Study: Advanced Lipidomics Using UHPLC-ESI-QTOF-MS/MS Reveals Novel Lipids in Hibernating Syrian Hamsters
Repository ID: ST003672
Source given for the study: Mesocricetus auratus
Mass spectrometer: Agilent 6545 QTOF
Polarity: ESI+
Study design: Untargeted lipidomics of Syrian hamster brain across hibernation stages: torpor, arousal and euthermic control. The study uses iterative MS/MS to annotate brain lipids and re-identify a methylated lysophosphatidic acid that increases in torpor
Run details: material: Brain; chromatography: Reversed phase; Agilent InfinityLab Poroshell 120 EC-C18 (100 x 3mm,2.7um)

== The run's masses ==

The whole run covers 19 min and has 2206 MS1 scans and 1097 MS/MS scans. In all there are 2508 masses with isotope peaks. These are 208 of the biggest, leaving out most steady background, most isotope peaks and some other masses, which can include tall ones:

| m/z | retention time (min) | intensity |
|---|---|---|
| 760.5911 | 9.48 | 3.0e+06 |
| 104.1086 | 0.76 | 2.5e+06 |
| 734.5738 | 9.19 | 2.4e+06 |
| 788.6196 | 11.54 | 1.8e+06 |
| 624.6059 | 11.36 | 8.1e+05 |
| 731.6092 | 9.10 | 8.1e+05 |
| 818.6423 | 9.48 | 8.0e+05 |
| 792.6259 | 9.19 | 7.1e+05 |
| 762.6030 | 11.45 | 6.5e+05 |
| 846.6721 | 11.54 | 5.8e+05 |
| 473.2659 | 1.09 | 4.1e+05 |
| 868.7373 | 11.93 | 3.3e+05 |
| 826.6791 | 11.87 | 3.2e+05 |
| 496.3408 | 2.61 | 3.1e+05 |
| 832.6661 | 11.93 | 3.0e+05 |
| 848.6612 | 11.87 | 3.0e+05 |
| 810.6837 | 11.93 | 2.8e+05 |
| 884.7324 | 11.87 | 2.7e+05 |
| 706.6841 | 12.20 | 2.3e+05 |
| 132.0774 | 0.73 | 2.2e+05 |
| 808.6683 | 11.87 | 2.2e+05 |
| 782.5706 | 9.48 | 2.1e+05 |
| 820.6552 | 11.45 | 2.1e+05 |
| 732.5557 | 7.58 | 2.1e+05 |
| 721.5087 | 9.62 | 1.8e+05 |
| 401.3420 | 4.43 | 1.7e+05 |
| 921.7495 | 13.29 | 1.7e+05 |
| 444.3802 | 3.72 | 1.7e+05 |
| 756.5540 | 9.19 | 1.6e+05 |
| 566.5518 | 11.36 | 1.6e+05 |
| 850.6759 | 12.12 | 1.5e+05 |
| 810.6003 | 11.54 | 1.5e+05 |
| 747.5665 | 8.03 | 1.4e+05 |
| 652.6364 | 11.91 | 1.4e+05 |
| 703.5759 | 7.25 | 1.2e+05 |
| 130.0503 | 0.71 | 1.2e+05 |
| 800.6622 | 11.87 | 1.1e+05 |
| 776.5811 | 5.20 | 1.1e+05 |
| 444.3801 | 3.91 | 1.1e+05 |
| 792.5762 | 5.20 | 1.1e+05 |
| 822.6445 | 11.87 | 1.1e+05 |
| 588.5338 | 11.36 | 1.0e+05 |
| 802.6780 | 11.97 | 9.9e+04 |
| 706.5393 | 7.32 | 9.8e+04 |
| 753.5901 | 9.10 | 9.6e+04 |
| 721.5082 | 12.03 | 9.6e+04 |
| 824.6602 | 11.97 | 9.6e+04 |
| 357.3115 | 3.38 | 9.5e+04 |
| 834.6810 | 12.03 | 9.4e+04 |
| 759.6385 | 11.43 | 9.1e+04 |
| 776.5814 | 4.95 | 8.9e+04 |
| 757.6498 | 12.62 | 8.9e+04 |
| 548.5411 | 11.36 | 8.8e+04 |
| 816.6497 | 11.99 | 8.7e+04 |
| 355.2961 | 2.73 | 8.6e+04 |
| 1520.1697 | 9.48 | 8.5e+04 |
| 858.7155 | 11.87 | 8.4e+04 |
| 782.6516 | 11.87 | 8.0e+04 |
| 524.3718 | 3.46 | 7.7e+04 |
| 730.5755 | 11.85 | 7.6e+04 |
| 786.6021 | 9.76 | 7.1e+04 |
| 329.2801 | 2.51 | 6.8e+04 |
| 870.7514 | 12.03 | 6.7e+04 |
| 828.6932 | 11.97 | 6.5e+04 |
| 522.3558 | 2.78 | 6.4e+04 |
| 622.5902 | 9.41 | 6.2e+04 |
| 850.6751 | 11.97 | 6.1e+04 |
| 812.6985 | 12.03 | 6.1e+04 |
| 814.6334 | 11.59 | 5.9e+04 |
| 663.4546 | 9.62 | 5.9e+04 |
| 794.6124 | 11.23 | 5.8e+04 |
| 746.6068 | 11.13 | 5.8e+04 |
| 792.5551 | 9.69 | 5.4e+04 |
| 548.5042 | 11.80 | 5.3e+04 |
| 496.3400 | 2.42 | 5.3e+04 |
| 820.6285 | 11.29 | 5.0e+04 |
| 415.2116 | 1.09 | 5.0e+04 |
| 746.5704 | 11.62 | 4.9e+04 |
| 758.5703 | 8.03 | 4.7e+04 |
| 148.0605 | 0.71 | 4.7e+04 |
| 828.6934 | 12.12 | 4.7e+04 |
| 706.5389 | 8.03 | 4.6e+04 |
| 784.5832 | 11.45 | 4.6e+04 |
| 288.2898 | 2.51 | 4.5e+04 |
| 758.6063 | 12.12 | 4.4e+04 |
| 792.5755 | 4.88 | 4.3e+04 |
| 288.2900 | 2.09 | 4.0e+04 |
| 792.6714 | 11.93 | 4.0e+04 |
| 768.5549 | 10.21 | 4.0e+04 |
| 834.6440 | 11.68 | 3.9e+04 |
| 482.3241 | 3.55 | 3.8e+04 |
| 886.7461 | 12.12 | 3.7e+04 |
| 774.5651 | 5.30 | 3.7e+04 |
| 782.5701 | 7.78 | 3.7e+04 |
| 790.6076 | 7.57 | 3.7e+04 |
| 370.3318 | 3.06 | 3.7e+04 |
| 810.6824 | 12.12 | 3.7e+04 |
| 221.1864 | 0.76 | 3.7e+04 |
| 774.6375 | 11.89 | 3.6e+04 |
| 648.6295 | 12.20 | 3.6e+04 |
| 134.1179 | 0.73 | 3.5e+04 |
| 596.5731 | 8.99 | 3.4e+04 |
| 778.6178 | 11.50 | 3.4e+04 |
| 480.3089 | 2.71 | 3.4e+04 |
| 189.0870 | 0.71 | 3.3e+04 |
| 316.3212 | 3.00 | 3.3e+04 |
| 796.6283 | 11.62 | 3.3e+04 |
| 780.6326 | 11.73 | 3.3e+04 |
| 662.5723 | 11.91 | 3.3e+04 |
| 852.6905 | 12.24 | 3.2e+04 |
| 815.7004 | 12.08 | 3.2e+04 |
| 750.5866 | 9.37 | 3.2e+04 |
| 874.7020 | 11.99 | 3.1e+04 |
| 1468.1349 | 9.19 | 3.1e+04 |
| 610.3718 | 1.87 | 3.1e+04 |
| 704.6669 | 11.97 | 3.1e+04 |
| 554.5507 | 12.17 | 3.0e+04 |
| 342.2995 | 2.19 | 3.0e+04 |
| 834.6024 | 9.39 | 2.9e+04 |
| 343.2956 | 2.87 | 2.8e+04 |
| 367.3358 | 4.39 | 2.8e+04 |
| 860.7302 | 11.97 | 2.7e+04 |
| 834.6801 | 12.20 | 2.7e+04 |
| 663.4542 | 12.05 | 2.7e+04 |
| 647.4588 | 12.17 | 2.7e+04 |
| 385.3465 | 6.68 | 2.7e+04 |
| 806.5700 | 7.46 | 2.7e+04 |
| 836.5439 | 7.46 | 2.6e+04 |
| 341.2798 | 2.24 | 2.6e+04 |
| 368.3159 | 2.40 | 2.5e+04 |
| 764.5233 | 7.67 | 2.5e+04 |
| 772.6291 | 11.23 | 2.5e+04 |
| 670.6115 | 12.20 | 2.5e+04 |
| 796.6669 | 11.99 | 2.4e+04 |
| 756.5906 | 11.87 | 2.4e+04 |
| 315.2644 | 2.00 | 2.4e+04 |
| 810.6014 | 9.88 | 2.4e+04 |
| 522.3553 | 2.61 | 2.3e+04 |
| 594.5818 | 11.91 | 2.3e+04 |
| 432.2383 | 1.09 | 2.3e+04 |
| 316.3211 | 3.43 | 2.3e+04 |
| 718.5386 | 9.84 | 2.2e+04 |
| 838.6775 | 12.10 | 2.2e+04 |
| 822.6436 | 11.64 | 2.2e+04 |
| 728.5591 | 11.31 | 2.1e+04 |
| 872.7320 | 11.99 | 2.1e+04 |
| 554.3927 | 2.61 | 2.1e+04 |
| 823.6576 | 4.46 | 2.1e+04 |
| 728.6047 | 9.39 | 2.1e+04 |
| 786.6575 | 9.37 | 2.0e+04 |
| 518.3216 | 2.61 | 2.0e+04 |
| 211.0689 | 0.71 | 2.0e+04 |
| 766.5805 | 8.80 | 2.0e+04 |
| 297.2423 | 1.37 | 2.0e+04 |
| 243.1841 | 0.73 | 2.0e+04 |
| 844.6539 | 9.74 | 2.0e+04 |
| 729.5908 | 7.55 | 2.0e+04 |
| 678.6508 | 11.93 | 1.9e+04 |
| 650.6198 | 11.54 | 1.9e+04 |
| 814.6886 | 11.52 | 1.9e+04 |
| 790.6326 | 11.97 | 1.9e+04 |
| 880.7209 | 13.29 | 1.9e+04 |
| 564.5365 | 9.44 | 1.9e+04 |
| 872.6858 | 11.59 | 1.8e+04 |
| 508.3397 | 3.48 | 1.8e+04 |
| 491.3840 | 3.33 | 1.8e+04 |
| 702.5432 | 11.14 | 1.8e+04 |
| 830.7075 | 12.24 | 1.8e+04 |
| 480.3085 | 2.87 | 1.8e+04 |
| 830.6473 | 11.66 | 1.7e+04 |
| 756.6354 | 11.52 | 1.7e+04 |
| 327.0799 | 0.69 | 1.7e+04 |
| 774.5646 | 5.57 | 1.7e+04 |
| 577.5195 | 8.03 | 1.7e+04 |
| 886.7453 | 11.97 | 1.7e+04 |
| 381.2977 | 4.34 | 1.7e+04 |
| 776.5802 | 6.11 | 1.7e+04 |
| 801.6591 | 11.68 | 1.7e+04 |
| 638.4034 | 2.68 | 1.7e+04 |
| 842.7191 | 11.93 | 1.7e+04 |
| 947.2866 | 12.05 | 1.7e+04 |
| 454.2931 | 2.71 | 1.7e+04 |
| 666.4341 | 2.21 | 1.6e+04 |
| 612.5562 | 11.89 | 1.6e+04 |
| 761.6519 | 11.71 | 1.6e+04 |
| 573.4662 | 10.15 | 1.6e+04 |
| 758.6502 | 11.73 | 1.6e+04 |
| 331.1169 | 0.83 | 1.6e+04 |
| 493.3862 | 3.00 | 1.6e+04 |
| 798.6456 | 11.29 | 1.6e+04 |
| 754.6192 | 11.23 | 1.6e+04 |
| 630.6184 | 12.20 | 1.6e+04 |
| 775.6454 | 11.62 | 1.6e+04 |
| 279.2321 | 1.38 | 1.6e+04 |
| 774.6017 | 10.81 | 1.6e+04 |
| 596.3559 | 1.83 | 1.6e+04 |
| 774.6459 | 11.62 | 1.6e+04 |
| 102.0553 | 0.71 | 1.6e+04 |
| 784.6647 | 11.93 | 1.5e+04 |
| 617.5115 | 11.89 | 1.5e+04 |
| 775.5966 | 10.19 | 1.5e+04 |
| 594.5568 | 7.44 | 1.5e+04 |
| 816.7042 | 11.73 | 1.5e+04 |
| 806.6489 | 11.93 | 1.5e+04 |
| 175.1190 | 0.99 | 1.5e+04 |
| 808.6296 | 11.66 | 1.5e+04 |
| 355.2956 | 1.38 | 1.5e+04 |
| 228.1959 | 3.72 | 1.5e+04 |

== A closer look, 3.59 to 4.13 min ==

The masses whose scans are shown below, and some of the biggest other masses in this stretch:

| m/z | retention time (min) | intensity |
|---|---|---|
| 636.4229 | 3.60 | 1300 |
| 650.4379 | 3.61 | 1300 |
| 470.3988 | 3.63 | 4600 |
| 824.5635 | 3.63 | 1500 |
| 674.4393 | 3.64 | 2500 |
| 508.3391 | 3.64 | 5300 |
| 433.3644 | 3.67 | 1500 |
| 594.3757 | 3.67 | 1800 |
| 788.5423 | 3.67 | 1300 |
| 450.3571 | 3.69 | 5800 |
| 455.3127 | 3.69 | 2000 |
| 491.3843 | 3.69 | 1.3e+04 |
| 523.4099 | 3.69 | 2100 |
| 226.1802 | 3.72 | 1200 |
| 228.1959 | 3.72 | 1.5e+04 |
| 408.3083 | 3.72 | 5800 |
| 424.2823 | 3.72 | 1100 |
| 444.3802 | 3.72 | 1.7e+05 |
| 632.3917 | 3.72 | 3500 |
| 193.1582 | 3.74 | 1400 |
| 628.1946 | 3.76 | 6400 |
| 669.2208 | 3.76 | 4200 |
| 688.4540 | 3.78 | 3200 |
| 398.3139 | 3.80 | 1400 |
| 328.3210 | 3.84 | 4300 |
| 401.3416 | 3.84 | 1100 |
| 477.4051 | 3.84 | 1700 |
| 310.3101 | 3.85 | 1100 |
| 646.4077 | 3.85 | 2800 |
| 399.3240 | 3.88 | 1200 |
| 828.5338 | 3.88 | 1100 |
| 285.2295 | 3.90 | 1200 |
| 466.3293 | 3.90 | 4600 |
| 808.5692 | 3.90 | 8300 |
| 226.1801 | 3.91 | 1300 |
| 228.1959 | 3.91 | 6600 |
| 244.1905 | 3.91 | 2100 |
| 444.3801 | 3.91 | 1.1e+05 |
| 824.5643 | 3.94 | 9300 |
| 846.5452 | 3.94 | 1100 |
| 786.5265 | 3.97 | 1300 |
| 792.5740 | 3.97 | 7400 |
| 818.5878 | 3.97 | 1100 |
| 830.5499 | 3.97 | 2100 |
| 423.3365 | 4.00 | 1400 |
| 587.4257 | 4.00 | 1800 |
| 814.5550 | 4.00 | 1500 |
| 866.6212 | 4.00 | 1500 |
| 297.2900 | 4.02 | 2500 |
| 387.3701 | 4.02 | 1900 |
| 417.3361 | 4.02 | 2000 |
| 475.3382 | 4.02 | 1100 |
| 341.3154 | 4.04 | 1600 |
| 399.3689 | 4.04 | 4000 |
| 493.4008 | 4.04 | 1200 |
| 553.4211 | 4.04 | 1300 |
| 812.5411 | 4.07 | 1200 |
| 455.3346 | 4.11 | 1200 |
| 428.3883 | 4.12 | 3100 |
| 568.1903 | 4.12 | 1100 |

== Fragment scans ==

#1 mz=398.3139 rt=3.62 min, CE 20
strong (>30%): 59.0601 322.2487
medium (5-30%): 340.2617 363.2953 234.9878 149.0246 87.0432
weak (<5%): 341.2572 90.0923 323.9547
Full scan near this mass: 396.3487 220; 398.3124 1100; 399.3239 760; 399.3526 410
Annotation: By mass alone: 87.0432 C4H7O2+, 59.0601 C2H7N2+. Tentative formulas, best first: C20H40N5O3+ 0.17.

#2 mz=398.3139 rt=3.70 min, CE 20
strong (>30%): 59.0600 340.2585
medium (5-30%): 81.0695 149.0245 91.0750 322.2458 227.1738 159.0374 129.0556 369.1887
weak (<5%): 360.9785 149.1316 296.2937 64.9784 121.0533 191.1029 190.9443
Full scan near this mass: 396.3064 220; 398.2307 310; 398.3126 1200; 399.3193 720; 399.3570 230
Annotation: By mass alone: 91.0750 C4H11O2+, 59.0600 C2H7N2+.

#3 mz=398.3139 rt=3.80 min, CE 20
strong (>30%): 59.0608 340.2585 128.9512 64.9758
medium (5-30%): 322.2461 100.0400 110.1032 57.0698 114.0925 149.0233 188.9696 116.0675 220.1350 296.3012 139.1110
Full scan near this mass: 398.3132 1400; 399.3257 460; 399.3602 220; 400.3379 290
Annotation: By mass alone: 100.0400 C4H6NO2+, 59.0608 C2H7N2+, 57.0698 C4H9+.

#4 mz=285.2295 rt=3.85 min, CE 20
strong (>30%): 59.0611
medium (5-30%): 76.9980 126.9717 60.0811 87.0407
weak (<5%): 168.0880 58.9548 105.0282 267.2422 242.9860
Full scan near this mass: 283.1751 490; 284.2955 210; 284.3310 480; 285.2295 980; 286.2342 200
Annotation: By mass alone: 60.0811 C3H10N+, 59.0611 C2H7N2+. Tentative formulas, best first: C19H29N2+ 0.16.

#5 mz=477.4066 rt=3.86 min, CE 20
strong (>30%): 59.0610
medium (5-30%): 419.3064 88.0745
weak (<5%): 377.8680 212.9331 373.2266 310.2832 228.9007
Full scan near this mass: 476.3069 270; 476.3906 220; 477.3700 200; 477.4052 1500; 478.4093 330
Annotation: By mass alone: 88.0745 C4H10NO+, 59.0610 C2H7N2+. Tentative formulas, best first: C29H53N2O3+ 0.32.

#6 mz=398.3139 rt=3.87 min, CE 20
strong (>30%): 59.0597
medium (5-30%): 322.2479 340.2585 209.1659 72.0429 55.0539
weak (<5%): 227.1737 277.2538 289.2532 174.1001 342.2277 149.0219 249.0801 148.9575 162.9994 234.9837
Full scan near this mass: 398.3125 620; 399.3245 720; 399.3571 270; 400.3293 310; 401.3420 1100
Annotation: By mass alone: 72.0429 C3H6NO+, 59.0597 C2H7N2+, 55.0539 C4H7+. Tentative formulas, best first: C20H40N5O3+ 0.15.

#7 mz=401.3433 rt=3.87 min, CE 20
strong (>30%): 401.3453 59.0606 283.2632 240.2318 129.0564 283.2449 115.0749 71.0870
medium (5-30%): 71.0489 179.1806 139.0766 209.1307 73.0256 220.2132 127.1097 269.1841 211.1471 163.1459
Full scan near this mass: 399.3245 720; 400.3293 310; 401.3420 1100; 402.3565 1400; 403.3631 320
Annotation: By mass alone: 71.0870 C5H11+, 59.0606 C2H7N2+.

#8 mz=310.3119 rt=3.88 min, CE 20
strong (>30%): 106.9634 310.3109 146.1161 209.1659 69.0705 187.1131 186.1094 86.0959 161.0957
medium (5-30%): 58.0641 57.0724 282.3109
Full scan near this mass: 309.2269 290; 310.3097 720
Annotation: By mass alone: 86.0959 C5H12N+, 69.0705 C5H9+, 58.0641 C3H8N+. Possible markers: 86.0959 (leucine or isoleucine immonium).

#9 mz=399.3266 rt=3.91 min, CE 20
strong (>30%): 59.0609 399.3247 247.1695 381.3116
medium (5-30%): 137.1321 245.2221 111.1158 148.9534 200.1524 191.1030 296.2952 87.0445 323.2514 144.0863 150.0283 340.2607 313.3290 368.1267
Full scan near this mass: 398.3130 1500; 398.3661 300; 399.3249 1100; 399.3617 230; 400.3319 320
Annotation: Tentative composition C27H43O2+. The call may need more than this one scan. Much of the strong signal is not assigned to this ion.

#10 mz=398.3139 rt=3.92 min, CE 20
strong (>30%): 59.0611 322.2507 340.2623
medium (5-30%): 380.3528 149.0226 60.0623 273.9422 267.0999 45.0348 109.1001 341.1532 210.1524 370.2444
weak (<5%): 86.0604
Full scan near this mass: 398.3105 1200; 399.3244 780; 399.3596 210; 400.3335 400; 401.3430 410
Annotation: By mass alone: 59.0611 C2H7N2+, 45.0348 C2H5O+. Tentative formulas, best first: C20H40N5O3+ 0.14.

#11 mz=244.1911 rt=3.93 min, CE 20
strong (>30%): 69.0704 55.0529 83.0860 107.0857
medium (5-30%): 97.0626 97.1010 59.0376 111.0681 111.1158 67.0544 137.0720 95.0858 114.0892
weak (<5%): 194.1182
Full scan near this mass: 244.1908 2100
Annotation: Tentative composition C13H26NO3+. Confidence 0.69.
Fragment ions:
111.1158 C8H15+
107.0857 C8H11+
97.1010 C7H13+
95.0858 C7H11+
83.0860 C6H11+
69.0704 C5H9+
67.0544 C5H7+
55.0529 C4H7+

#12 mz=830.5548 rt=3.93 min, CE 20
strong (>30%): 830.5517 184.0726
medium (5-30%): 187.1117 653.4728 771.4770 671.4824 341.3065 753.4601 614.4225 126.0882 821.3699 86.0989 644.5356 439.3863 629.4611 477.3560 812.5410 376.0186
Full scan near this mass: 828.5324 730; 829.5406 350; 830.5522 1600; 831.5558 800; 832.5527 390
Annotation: Tentative composition C44H81NO11P+. Confidence 0.59.
Fragment ions:
830.5517 precursor
812.5410 C44H79NO10P+
771.4770 C41H72O11P+
753.4601 C41H70O10P+
644.5356 C37H75NO5P+
477.3560 C29H49O5+
341.3065 C21H41O3+
187.1117 C13H15O+
184.0726 C5H15NO4P+

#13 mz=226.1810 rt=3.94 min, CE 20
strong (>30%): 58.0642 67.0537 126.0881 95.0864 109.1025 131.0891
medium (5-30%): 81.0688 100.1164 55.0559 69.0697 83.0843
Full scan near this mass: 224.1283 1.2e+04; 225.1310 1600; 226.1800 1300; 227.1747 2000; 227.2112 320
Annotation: The ion is C13H24NO2+. Confidence 0.97.
Ranked candidates for C13H23NO2 [M+H]+:
0.18 2,2,6,6-Tetramethyl-4-piperidinyl methacrylate, C=C(C)C(=O)OC1CC(C)(C)NC(C)(C)C1
0.82 something else
Fragment ions:
109.1025 C8H13+
95.0864 C7H11+
83.0843 C6H11+
81.0688 C6H9+
69.0697 C5H9+
67.0537 C5H7+
58.0642 C3H8N+
55.0559 C4H7+

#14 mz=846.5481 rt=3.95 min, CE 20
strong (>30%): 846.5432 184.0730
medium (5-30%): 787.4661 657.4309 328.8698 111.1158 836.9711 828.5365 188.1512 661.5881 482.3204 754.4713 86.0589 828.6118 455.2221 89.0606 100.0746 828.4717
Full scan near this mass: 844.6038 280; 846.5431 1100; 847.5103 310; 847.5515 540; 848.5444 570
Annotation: Mass differences fit H2O to 828.5365. By mass alone: 111.1158 C8H15+, 89.0606 C4H9O2+, 86.0589 C4H8NO+. Possible markers: 89.0606 (polyethylene glycol unit).

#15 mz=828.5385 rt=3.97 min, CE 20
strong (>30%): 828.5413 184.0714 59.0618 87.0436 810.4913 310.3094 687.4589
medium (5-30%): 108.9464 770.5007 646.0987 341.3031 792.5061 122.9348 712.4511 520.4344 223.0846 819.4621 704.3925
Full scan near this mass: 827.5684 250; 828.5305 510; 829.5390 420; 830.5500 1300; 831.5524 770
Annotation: By mass alone: 87.0436 C4H7O2+, 59.0618 C2H7N2+.

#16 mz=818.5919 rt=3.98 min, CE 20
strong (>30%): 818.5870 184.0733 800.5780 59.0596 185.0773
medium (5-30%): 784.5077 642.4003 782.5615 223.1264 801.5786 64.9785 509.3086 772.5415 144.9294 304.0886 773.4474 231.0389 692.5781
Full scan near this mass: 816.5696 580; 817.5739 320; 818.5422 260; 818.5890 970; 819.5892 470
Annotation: A weak lead: PC 36:2;O2, C44H84NO10P, [M+H]+. Confidence 0.53.
Fragment ions:
818.5870 precursor
800.5780 C44H83NO9P+
782.5615 C44H81NO8P+
772.5415 C42H79NO9P+
231.0389 C9H12O5P+

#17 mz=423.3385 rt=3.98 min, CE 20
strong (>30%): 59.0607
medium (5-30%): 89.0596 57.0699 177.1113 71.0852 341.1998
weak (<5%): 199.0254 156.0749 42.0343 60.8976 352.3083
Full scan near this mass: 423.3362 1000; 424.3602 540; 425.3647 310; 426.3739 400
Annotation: By mass alone: 89.0596 C4H9O2+, 71.0852 C5H11+, 59.0607 C2H7N2+, 57.0699 C4H9+. Possible markers: 89.0596 (polyethylene glycol unit).

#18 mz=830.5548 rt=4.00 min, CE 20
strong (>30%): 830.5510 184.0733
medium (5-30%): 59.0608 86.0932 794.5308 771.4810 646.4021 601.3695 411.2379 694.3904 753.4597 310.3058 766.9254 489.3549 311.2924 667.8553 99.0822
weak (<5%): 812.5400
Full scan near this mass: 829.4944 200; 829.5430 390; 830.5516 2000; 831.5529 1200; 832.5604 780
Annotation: Tentative composition C44H81NO11P+. Confidence 0.59.
Fragment ions:
830.5510 precursor
812.5400 C44H79NO10P+
794.5308 C44H77NO9P+
771.4810 C41H72O11P+
646.4021 C33H61NO9P+
601.3695 C28H58O11P+
489.3549 C30H49O5+
411.2379 C22H35O7+
311.2924 C20H39O2+
99.0822 C6H11O+

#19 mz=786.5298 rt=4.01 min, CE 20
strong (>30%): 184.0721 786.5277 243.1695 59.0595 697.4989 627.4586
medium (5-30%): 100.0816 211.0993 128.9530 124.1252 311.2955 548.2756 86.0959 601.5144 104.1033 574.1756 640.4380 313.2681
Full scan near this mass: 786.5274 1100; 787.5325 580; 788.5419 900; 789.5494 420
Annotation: By mass alone: 86.0959 C5H12N+, 59.0595 C2H7N2+.

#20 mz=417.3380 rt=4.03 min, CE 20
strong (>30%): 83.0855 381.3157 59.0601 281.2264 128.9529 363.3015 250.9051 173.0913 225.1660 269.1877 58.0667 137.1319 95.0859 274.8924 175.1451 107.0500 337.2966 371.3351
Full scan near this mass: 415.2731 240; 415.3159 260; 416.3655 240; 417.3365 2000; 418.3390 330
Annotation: Tentative composition C27H45O3+.

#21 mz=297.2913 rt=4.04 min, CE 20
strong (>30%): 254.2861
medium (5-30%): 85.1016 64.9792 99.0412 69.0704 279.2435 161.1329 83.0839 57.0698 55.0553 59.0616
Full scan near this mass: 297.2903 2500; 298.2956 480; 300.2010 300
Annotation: Mass differences fit HNCO to 254.2861. Tentative formulas, best first: C18H37N2O+ 0.74. If right, neutral C18H36N2O, [M+H]+. Under C18H37N2O+: fragments: 254.2861 C17H36N+, 161.1329 C12H17+, 85.1016 C6H13+, 83.0839 C6H11+, 69.0704 C5H9+, 59.0616 C2H7N2+, 57.0698 C4H9+, 55.0553 C4H7+.

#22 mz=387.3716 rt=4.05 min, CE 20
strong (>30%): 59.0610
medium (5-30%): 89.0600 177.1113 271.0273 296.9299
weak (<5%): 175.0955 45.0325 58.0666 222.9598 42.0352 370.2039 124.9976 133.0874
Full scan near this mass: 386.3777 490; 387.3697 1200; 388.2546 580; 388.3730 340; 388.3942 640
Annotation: By mass alone: 89.0600 C4H9O2+, 59.0610 C2H7N2+. Possible markers: 89.0600 (polyethylene glycol unit). Tentative formulas, best first: C26H47N2+ 0.24.

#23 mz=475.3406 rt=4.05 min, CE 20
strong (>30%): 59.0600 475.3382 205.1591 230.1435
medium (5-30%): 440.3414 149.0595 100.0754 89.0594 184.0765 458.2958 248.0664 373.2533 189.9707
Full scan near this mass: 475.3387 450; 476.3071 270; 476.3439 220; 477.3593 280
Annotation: By mass alone: 89.0594 C4H9O2+, 59.0600 C2H7N2+. Possible markers: 89.0594 (polyethylene glycol unit).

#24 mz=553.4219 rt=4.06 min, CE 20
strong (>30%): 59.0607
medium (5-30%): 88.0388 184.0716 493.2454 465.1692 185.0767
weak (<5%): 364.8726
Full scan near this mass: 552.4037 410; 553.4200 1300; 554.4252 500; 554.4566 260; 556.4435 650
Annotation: By mass alone: 88.0388 C3H6NO2+, 59.0607 C2H7N2+. Tentative formulas, best first: C31H57N2O6+ 0.14.

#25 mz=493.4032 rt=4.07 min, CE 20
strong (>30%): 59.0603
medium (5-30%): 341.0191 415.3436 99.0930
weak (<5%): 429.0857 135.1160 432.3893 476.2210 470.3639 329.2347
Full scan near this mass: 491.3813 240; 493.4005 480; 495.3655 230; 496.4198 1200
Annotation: By mass alone: 99.0930 C5H11N2+, 59.0603 C2H7N2+.

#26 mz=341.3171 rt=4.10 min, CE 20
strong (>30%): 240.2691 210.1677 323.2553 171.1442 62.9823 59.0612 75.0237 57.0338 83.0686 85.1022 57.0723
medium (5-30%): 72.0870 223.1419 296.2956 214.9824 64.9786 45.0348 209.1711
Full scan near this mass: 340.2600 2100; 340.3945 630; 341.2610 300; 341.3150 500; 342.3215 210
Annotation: Mass differences fit CH3NO to 296.2956. By mass alone: 85.1022 C6H13+, 59.0612 C2H7N2+, 57.0338 C3H5O+, 45.0348 C2H5O+.

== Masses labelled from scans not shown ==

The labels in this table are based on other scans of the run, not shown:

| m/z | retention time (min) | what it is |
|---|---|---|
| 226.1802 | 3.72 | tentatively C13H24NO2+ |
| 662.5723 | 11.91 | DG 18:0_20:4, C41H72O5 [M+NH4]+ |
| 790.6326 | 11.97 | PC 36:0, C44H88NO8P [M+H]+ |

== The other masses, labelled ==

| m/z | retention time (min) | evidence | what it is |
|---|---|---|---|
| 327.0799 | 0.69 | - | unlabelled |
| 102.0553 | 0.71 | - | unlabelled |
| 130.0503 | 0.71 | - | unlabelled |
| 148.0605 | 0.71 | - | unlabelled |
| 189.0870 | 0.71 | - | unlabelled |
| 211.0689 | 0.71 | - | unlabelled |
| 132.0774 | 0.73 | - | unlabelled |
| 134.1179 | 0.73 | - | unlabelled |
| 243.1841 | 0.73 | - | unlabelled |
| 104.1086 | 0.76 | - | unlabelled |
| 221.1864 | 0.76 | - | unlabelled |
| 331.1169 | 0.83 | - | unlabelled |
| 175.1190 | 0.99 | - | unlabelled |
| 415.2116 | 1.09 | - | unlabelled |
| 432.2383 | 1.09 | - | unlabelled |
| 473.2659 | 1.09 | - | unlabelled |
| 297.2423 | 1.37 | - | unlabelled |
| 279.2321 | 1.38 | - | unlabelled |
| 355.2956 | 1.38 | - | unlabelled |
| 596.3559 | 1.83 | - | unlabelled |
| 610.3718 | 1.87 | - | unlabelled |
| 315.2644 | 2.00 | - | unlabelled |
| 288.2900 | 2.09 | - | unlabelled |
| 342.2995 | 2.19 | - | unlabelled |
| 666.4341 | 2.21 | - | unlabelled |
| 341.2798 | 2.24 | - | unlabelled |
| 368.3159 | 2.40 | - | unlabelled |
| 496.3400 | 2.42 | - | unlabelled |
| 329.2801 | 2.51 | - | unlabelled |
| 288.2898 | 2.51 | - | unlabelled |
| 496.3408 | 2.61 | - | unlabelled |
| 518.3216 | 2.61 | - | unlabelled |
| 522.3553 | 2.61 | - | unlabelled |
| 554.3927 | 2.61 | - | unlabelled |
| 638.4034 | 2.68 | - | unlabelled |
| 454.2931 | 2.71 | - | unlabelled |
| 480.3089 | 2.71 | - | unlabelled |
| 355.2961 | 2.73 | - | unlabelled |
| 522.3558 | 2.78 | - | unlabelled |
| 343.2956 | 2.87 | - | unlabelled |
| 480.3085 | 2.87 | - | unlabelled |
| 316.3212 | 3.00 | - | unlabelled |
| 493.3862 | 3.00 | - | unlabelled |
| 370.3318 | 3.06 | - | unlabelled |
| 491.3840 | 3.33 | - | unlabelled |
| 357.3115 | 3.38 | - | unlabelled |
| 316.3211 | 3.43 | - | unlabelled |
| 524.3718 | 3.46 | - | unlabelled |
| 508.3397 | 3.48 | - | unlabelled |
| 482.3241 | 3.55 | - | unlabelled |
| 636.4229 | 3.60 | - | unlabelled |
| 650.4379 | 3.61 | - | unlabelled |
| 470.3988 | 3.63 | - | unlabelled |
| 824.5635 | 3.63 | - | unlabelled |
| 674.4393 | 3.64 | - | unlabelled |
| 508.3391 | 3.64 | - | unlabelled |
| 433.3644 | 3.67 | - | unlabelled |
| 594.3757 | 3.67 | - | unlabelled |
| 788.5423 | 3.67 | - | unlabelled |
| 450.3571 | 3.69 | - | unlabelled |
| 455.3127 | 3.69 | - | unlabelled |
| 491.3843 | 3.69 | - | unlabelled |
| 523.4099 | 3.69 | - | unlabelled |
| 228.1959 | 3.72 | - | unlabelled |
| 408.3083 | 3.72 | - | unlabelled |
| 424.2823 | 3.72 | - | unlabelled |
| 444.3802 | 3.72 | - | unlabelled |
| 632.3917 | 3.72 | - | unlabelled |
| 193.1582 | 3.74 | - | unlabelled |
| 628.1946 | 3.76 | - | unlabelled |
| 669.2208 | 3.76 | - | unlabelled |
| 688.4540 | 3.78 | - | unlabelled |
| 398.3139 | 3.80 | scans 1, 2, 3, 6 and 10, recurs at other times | unlabelled (perhaps background, or a peak's tail) |
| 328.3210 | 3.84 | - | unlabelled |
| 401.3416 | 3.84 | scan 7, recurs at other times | unlabelled (perhaps background, or a peak's tail) |
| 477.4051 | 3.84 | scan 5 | unlabelled |
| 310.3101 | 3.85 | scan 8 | unlabelled |
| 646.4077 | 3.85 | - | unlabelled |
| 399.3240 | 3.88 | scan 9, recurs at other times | tentatively C27H43O2+ (the spectrum may be mixed) (perhaps background, or a peak's tail) |
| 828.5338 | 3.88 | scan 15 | unlabelled |
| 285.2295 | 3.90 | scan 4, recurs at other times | unlabelled (perhaps background, or a peak's tail) |
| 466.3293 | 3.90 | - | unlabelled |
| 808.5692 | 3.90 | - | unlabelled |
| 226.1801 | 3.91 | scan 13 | C13H24NO2+ |
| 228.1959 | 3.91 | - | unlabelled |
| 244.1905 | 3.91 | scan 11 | tentatively C13H26NO3+ |
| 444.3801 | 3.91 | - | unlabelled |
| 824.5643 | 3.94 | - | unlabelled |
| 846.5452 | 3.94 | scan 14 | unlabelled |
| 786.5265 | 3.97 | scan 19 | unlabelled |
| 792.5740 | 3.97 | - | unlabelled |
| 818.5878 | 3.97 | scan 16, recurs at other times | tentatively PC 36:2;O2, C44H84NO10P [M+H]+ (perhaps background, or a peak's tail) |
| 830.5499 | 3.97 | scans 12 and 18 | tentatively C44H81NO11P+ |
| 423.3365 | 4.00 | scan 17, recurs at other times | unlabelled (perhaps background, or a peak's tail) |
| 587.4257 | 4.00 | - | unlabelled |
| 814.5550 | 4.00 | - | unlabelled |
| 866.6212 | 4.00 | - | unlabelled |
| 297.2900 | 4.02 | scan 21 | unlabelled |
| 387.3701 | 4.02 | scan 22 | unlabelled |
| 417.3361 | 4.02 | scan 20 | tentatively C27H45O3+ |
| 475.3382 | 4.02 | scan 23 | unlabelled |
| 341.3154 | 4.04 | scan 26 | unlabelled |
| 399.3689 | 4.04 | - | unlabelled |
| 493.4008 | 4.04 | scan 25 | unlabelled |
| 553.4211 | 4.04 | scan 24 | unlabelled |
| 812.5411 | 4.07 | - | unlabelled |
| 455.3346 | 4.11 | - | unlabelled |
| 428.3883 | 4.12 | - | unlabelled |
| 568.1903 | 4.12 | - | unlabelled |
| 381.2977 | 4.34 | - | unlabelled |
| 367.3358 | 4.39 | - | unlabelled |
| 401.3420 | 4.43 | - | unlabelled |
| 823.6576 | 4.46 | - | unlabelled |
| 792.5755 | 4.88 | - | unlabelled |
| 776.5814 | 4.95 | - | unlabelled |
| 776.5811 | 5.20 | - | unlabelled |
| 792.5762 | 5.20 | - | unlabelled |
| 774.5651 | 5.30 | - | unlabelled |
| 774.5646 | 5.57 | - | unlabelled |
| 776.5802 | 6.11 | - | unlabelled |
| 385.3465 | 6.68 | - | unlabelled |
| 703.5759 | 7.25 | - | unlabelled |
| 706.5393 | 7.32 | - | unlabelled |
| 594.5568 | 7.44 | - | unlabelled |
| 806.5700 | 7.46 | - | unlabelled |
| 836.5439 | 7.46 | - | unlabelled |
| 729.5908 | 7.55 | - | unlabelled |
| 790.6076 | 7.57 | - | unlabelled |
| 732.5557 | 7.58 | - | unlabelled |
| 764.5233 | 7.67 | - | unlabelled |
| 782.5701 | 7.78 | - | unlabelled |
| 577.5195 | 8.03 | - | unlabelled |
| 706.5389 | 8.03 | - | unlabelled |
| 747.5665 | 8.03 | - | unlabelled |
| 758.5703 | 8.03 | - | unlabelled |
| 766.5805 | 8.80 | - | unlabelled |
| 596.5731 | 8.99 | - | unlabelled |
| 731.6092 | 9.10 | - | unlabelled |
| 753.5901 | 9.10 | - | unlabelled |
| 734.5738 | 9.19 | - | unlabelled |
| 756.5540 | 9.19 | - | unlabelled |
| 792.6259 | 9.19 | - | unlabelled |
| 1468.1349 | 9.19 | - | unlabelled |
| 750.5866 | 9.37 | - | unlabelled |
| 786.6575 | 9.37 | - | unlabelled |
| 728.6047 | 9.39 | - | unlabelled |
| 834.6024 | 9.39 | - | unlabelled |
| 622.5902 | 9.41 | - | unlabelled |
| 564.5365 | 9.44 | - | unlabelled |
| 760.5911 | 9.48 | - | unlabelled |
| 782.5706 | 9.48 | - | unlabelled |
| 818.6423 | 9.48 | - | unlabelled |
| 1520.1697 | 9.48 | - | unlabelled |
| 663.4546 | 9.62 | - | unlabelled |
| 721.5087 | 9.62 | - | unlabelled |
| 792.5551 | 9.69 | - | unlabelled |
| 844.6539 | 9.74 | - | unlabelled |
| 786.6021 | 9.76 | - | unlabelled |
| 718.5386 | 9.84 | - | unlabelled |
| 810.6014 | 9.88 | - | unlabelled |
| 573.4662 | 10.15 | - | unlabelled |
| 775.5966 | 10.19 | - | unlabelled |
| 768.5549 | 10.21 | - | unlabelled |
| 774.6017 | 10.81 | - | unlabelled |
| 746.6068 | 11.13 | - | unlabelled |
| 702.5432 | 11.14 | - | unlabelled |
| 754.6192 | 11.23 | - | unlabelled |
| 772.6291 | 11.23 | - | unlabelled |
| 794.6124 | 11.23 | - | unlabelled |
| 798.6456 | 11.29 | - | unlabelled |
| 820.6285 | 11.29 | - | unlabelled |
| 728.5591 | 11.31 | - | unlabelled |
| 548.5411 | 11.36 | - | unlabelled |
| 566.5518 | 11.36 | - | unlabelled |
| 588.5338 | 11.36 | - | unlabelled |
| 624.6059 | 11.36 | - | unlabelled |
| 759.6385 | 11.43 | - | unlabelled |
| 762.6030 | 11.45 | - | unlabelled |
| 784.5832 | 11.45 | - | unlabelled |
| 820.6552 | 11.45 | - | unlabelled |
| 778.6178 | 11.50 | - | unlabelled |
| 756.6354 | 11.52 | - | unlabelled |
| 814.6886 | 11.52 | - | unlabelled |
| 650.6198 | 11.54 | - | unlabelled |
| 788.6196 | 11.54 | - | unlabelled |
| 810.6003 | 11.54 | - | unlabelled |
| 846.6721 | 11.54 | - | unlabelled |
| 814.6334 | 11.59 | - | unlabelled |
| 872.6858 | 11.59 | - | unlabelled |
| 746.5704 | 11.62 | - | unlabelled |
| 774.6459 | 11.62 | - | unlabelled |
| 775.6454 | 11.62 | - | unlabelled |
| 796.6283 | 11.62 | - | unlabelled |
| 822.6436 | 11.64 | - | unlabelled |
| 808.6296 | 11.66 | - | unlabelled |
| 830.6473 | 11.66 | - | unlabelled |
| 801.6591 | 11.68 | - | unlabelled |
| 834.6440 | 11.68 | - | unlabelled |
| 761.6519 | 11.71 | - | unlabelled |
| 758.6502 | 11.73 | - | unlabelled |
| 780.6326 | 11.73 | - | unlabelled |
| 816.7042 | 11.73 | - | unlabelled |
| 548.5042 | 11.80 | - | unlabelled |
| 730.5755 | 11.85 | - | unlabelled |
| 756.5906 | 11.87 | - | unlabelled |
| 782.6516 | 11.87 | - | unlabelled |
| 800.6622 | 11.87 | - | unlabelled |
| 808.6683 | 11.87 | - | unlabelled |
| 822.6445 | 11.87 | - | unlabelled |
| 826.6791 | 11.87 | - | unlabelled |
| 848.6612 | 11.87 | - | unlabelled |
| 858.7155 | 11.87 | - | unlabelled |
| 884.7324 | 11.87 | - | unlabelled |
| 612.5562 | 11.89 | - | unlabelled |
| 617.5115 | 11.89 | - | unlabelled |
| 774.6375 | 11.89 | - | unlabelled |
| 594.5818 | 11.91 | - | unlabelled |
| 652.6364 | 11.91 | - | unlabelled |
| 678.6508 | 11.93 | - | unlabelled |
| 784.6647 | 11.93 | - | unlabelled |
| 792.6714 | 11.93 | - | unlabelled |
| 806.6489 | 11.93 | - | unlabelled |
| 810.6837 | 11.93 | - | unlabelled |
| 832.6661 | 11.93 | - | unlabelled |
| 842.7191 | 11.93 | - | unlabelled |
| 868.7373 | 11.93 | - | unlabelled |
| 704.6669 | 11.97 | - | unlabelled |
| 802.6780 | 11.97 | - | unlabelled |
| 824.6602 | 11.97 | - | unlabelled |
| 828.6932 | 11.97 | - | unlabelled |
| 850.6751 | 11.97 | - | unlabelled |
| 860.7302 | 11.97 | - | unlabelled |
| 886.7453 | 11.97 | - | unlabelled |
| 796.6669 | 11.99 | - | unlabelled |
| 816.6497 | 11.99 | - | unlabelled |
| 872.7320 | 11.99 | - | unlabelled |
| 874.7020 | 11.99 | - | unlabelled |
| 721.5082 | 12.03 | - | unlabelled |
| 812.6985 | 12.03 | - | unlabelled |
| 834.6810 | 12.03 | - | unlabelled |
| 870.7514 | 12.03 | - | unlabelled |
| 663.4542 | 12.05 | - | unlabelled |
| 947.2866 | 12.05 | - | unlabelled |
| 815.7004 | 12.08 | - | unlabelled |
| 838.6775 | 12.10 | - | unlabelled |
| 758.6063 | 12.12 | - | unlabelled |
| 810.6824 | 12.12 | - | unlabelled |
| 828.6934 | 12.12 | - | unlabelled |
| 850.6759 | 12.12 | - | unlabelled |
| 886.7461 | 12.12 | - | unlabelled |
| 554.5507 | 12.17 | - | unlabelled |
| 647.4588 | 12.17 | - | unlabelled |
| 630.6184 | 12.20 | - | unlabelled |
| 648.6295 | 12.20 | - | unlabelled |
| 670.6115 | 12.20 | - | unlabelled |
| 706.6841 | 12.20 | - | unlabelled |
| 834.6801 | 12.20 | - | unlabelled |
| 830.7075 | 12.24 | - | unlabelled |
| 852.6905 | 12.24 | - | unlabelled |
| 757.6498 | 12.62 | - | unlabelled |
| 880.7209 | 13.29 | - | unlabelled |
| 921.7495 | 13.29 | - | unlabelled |